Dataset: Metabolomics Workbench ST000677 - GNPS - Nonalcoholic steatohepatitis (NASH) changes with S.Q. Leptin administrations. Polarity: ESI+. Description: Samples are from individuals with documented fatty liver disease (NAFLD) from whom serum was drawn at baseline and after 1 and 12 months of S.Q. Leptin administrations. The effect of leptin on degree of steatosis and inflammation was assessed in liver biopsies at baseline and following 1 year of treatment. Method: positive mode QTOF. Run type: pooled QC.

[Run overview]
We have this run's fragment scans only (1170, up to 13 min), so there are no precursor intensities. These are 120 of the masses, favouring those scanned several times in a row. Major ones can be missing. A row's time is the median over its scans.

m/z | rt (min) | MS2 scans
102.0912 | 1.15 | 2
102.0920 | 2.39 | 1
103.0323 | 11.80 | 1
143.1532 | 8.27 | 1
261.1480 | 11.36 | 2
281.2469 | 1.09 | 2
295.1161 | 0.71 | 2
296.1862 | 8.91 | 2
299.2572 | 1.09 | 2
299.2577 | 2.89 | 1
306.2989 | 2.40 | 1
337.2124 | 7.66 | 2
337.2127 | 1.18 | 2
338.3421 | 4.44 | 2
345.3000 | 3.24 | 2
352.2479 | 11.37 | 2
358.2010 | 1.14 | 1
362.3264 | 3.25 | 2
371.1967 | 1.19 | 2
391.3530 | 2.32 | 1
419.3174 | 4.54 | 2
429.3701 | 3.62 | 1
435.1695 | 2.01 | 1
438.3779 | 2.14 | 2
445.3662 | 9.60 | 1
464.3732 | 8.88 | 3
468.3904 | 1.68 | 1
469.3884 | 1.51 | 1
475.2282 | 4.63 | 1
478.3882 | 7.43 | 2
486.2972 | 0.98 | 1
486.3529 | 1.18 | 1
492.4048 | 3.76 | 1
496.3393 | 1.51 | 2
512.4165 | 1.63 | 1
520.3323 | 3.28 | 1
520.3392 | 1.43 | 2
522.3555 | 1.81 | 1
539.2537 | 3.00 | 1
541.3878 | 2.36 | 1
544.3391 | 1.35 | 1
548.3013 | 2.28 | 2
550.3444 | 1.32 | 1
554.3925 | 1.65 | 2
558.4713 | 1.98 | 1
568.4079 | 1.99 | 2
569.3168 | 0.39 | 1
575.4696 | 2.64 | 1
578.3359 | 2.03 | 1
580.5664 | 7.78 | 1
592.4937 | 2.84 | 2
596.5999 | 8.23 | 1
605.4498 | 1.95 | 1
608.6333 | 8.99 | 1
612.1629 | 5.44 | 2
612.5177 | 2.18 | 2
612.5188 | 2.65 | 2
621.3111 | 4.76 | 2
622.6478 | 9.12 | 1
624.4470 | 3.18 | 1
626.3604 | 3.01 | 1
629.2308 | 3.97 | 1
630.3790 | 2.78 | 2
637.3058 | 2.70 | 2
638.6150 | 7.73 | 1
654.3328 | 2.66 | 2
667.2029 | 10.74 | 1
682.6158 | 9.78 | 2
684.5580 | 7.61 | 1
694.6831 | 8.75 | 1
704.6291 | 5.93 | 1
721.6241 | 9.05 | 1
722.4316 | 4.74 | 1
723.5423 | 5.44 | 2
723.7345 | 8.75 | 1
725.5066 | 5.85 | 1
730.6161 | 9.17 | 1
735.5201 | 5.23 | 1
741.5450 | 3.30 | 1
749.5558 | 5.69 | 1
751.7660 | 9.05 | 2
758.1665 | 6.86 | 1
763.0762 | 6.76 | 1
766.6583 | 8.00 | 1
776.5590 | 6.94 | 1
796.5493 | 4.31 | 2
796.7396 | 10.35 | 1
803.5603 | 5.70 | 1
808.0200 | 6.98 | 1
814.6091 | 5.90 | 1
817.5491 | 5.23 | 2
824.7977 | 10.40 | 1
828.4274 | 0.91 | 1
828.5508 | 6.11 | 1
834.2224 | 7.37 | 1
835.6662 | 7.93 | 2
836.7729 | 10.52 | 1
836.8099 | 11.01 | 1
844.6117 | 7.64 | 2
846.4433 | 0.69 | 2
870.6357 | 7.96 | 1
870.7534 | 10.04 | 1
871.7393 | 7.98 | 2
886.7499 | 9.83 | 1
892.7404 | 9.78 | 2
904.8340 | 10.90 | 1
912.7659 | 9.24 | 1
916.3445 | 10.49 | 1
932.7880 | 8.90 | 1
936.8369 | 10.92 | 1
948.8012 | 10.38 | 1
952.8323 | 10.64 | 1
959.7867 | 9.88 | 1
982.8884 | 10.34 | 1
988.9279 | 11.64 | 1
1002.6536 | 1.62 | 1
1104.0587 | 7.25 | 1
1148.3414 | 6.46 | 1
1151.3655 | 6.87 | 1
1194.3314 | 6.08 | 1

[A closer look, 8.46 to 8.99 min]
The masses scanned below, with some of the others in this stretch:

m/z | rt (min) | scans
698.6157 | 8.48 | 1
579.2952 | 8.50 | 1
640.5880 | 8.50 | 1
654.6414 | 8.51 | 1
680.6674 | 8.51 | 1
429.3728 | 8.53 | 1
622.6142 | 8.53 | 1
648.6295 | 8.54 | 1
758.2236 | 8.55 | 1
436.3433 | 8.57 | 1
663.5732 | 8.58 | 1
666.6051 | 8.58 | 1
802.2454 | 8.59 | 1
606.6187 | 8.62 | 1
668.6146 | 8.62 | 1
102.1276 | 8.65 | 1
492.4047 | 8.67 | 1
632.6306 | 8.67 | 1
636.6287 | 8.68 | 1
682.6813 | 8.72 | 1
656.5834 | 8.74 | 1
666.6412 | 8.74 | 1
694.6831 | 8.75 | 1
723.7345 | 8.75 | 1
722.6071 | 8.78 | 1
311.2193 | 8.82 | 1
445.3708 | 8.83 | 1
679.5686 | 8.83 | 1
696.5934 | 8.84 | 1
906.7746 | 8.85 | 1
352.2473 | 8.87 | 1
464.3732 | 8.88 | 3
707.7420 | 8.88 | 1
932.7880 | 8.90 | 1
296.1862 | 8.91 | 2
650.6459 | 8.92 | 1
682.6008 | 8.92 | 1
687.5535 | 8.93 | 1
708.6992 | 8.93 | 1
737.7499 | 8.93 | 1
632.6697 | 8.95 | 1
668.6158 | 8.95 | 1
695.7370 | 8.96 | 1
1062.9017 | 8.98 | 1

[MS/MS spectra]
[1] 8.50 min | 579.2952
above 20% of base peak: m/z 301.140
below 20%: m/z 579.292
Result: Tentative composition C32H44NaO8+.
Peaks: 301.140: C16H22NaO4+; 579.292: C32H44NaO8+ (precursor)

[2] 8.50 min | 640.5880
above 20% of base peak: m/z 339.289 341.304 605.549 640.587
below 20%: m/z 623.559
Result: Likely formula C39H74O5 ([M+NH4]+, ion C39H78NO5+).
Peaks: 339.289: C21H39O3+; 341.304: C21H41O3+; 605.549: C39H73O4+; 623.559: C39H75O5+; 640.587: C39H78NO5+ (precursor)

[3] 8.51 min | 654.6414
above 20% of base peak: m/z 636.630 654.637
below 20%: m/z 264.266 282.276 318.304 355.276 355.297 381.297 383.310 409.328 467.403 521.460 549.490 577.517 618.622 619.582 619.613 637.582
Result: Losses from the precursor: H2O to 636.630. Ranked ion formulas (unconfirmed): C41H84NO4+, score 0.56. If right, neutral C41H83NO4, [M+H]+.

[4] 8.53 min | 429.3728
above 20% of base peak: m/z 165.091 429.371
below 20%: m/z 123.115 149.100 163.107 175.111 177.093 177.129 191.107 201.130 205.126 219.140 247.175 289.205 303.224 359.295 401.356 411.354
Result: Tentative composition C29H49O2+. This scan alone may not settle the call.
Peaks: 165.091: C10H13O2+; 175.111: C12H15O+; 191.107: C12H15O2+; 359.295: C24H39O2+; 429.371: C29H49O2+ (precursor)

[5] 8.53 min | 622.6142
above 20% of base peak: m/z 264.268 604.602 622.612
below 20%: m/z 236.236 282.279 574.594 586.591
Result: Tentatively the lipid Cer 40:1;O2 (C40H79NO3, [M+H]+).
Peaks: 236.236: C16H30N+; 264.268: C18H34N+; 586.591: C40H76NO+; 604.602: C40H78NO2+; 622.612: C40H80NO3+ (precursor)

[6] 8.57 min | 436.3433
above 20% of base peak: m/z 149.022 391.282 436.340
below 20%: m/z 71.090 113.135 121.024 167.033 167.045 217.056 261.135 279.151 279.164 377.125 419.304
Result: Ion formula C26H46NO4+; adduct and structure open. This scan alone may not settle the call.

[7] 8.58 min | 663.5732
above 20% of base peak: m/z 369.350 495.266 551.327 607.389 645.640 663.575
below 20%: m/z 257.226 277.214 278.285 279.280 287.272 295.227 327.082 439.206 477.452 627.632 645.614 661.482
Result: Ion formula C45H75O3+; adduct and structure open. This scan alone may not settle the call.

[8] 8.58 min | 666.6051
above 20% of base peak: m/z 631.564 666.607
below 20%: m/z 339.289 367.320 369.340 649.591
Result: Likely formula C41H76O5 ([M+NH4]+, ion C41H80NO5+).
Peaks: 339.289: C21H39O3+; 367.320: C23H43O3+; 631.564: C41H75O4+; 666.607: C41H80NO5+ (precursor)

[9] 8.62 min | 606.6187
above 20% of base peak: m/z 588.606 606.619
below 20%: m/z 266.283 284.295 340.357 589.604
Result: Ion formula C40H80NO2+; adduct and structure open.
Peaks: 266.283: C18H36N+; 284.295: C18H38NO+; 340.357: C22H46NO+; 588.606: C40H78NO+; 606.619: C40H80NO2+ (precursor)

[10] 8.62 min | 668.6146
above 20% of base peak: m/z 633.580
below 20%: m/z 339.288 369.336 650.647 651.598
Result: Likely formula C41H78O5 ([M+NH4]+, ion C41H82NO5+). Class: Glycerolipids.
Peaks: 339.288: C21H39O3+; 369.336: C23H45O3+; 633.580: C41H77O4+

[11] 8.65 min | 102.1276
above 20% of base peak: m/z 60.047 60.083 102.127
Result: Tentative composition C6H16N+. Much of the strong signal is not assigned to this ion.

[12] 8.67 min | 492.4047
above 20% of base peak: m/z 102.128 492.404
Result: Tentative composition C30H54NO4+.

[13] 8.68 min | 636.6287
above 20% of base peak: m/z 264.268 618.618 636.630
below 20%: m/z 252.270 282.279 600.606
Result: Lipid: Cer 18:1;O2/23:0 (C41H81NO3, [M+H]+).
Peaks: 264.268: C18H34N+; 282.279: C18H36NO+; 600.606: C41H78NO+; 618.618: C41H80NO2+; 636.630: C41H82NO3+ (precursor)

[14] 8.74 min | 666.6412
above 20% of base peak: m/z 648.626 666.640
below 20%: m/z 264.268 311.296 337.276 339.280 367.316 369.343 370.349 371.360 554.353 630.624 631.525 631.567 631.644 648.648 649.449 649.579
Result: Tentatively the lipid Cer 42:1;O3 (C42H83NO4, [M+H]+).

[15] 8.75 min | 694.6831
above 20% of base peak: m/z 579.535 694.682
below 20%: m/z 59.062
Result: Likely inorganic or metal-containing ion.

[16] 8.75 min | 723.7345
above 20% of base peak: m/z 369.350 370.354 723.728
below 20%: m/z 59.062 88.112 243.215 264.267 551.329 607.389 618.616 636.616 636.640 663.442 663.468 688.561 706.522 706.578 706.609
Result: Low-mass fragments fit 88.112 C5H14N+. Ranked ion formulas (unconfirmed): C46H95N2O3+, score 0.33.

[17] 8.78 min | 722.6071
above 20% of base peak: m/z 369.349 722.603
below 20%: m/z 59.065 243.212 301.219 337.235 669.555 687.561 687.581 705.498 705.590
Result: Likely the lipid CE 20:4;O2 (C47H76O4, [M+NH4]+). This scan alone may not settle the call.
Peaks: 369.349: C27H45+; 722.603: C47H80NO4+ (precursor)

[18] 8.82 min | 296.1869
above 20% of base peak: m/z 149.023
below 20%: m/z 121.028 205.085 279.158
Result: Likely Dibutyl phthalate, CCCCOC(=O)c1ccccc1C(=O)OCCCC or a close isomer (C16H22O4, [M+NH4]+).
Peaks: 149.023: C8H5O3+; 279.158: C16H23O4+
Chance of each structure for C16H22O4 [M+NH4]+: Dibutyl phthalate, CCCCOC(=O)c1ccccc1C(=O)OCCCC, p=0.45; Diisobutyl phthalate, CC(C)COC(=O)c1ccccc1C(=O)OCC(C)C, p=0.03; not listed, p=0.52

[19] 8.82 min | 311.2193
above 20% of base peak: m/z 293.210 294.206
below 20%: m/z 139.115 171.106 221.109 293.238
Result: Unknown.

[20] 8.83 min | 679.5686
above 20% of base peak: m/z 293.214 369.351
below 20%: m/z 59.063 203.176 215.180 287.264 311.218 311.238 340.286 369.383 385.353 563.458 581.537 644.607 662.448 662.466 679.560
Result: Tentative composition C45H75O4+. Class: Steroids and steroid derivatives. This scan alone may not settle the call.
Peaks: 369.351: C27H45+; 563.458: C42H59+; 679.560: C45H75O4+ (precursor)

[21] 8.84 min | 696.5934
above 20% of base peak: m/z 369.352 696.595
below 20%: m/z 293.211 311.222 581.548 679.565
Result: Likely formula C45H74O4 ([M+NH4]+, ion C45H78NO4+).
Peaks: 293.211: C18H29O3+; 311.222: C18H31O4+; 369.352: C27H45+; 581.548: C37H73O4+; 679.565: C45H75O4+; 696.595: C45H78NO4+ (precursor)

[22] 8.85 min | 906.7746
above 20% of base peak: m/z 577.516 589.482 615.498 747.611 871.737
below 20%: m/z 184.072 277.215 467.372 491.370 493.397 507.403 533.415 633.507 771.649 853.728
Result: Tentative composition C55H104NO8+.
Peaks: 277.215: C18H29O2+; 467.372: C28H51O5+; 491.370: C30H51O5+; 507.403: C31H55O5+; 577.516: C37H69O4+; 589.482: C37H65O5+; 633.507: C39H69O6+; 747.611: C46H83O7+; 853.728: C55H97O6+; 871.737: C55H99O7+

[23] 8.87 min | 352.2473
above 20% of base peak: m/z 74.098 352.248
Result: Ion formula C20H34NO4+; adduct and structure open. This scan alone may not settle the call.

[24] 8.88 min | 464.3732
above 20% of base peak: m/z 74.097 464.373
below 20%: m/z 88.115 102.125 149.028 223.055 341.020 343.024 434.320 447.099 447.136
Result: Low-mass fragments fit 74.097 C4H12N+. Ranked ion formulas (unconfirmed): C28H50NO4+, score 0.08.

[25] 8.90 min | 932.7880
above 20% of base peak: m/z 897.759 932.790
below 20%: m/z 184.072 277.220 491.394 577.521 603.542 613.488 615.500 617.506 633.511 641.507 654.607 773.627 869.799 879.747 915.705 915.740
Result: Ion formula C57H106NO8+; adduct and structure open.
Peaks: 491.394: C27H55O7+; 577.521: C37H69O4+; 615.500: C39H67O5+; 633.511: C39H69O6+; 773.627: C48H85O7+; 879.747: C57H99O6+; 932.790: C57H106NO8+ (precursor)

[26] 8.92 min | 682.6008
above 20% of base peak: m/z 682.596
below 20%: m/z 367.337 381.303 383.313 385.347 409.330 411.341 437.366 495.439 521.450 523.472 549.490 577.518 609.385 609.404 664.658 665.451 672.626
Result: Tentative composition C41H80NO6+.
Peaks: 367.337: C27H43+; 383.313: C23H43O4+; 409.330: C25H45O4+; 495.439: C31H59O4+; 523.472: C33H63O4+; 577.518: C37H69O4+; 682.596: C41H80NO6+ (precursor)

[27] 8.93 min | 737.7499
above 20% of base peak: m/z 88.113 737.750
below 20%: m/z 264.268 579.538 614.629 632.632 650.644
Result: Low-mass fragments fit 88.113 C5H14N+. Ranked ion formulas (unconfirmed): C47H97N2O3+, score 0.39.

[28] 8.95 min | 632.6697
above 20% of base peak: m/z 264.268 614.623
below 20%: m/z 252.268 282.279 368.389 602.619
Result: Tentative composition C43H86NO+.
Peaks: 252.268: C17H34N+; 264.268: C18H34N+; 282.279: C18H36NO+; 368.389: C24H50NO+

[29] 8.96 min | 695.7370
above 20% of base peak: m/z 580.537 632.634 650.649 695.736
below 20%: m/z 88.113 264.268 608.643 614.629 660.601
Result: Likely inorganic or metal-containing ion.

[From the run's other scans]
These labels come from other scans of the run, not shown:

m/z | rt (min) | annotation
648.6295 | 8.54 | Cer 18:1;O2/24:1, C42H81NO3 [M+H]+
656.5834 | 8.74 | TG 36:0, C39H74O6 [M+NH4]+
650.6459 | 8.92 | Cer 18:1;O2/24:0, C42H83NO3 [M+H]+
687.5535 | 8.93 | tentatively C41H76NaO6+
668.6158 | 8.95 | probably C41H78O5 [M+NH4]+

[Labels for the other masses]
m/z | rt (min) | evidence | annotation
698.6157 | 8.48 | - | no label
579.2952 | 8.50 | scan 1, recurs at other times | tentatively C32H44NaO8+ (perhaps background, or a peak's tail)
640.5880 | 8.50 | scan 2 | probably C39H74O5 [M+NH4]+
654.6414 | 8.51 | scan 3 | no label
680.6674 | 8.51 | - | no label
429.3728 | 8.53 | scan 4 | tentatively C29H49O2+
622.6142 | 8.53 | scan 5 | tentatively Cer 40:1;O2, C40H79NO3 [M+H]+
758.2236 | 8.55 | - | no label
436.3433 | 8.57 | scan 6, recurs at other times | probably C26H46NO4+ (perhaps background, or a peak's tail)
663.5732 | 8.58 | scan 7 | probably C45H75O3+
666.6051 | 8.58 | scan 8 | probably C41H76O5 [M+NH4]+
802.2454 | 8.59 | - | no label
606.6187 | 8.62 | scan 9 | C40H80NO2+
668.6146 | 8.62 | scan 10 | probably C41H78O5 [M+NH4]+
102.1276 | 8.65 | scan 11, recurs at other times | tentatively C6H16N+ (the spectrum may be mixed) (perhaps background, or a peak's tail)
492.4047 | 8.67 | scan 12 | tentatively C30H54NO4+
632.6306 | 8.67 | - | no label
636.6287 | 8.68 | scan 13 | Cer 18:1;O2/23:0, C41H81NO3 [M+H]+
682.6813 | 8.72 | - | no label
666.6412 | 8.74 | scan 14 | tentatively Cer 42:1;O3, C42H83NO4 [M+H]+
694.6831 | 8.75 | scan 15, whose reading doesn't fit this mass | no label
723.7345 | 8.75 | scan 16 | no label
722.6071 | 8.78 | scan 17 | likely CE 20:4;O2, C47H76O4 [M+NH4]+
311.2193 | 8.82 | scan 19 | no label
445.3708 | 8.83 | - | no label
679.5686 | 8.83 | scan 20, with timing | probably [M+H]+ of the molecule that gives 696.5934 (C45H74O4)
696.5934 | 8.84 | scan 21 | probably C45H74O4 [M+NH4]+
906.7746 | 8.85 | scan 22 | tentatively C55H104NO8+
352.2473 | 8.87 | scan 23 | probably C20H34NO4+
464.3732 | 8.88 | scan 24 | no label
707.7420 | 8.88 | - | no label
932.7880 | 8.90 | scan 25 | C57H106NO8+
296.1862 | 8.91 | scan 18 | likely Dibutyl phthalate or an isomer, C16H22O4 [M+NH4]+, usually a lab contaminant
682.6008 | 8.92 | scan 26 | tentatively C41H80NO6+
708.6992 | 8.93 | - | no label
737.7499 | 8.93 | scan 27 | no label
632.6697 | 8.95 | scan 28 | tentatively C43H86NO+
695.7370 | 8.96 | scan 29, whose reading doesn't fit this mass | no label
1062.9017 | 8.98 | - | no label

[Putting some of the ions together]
- At 8.84 min, 2 masses probably come from one molecule, C45H74O4: 696.5934 [M+NH4]+ and 679.5686 [M+H]+.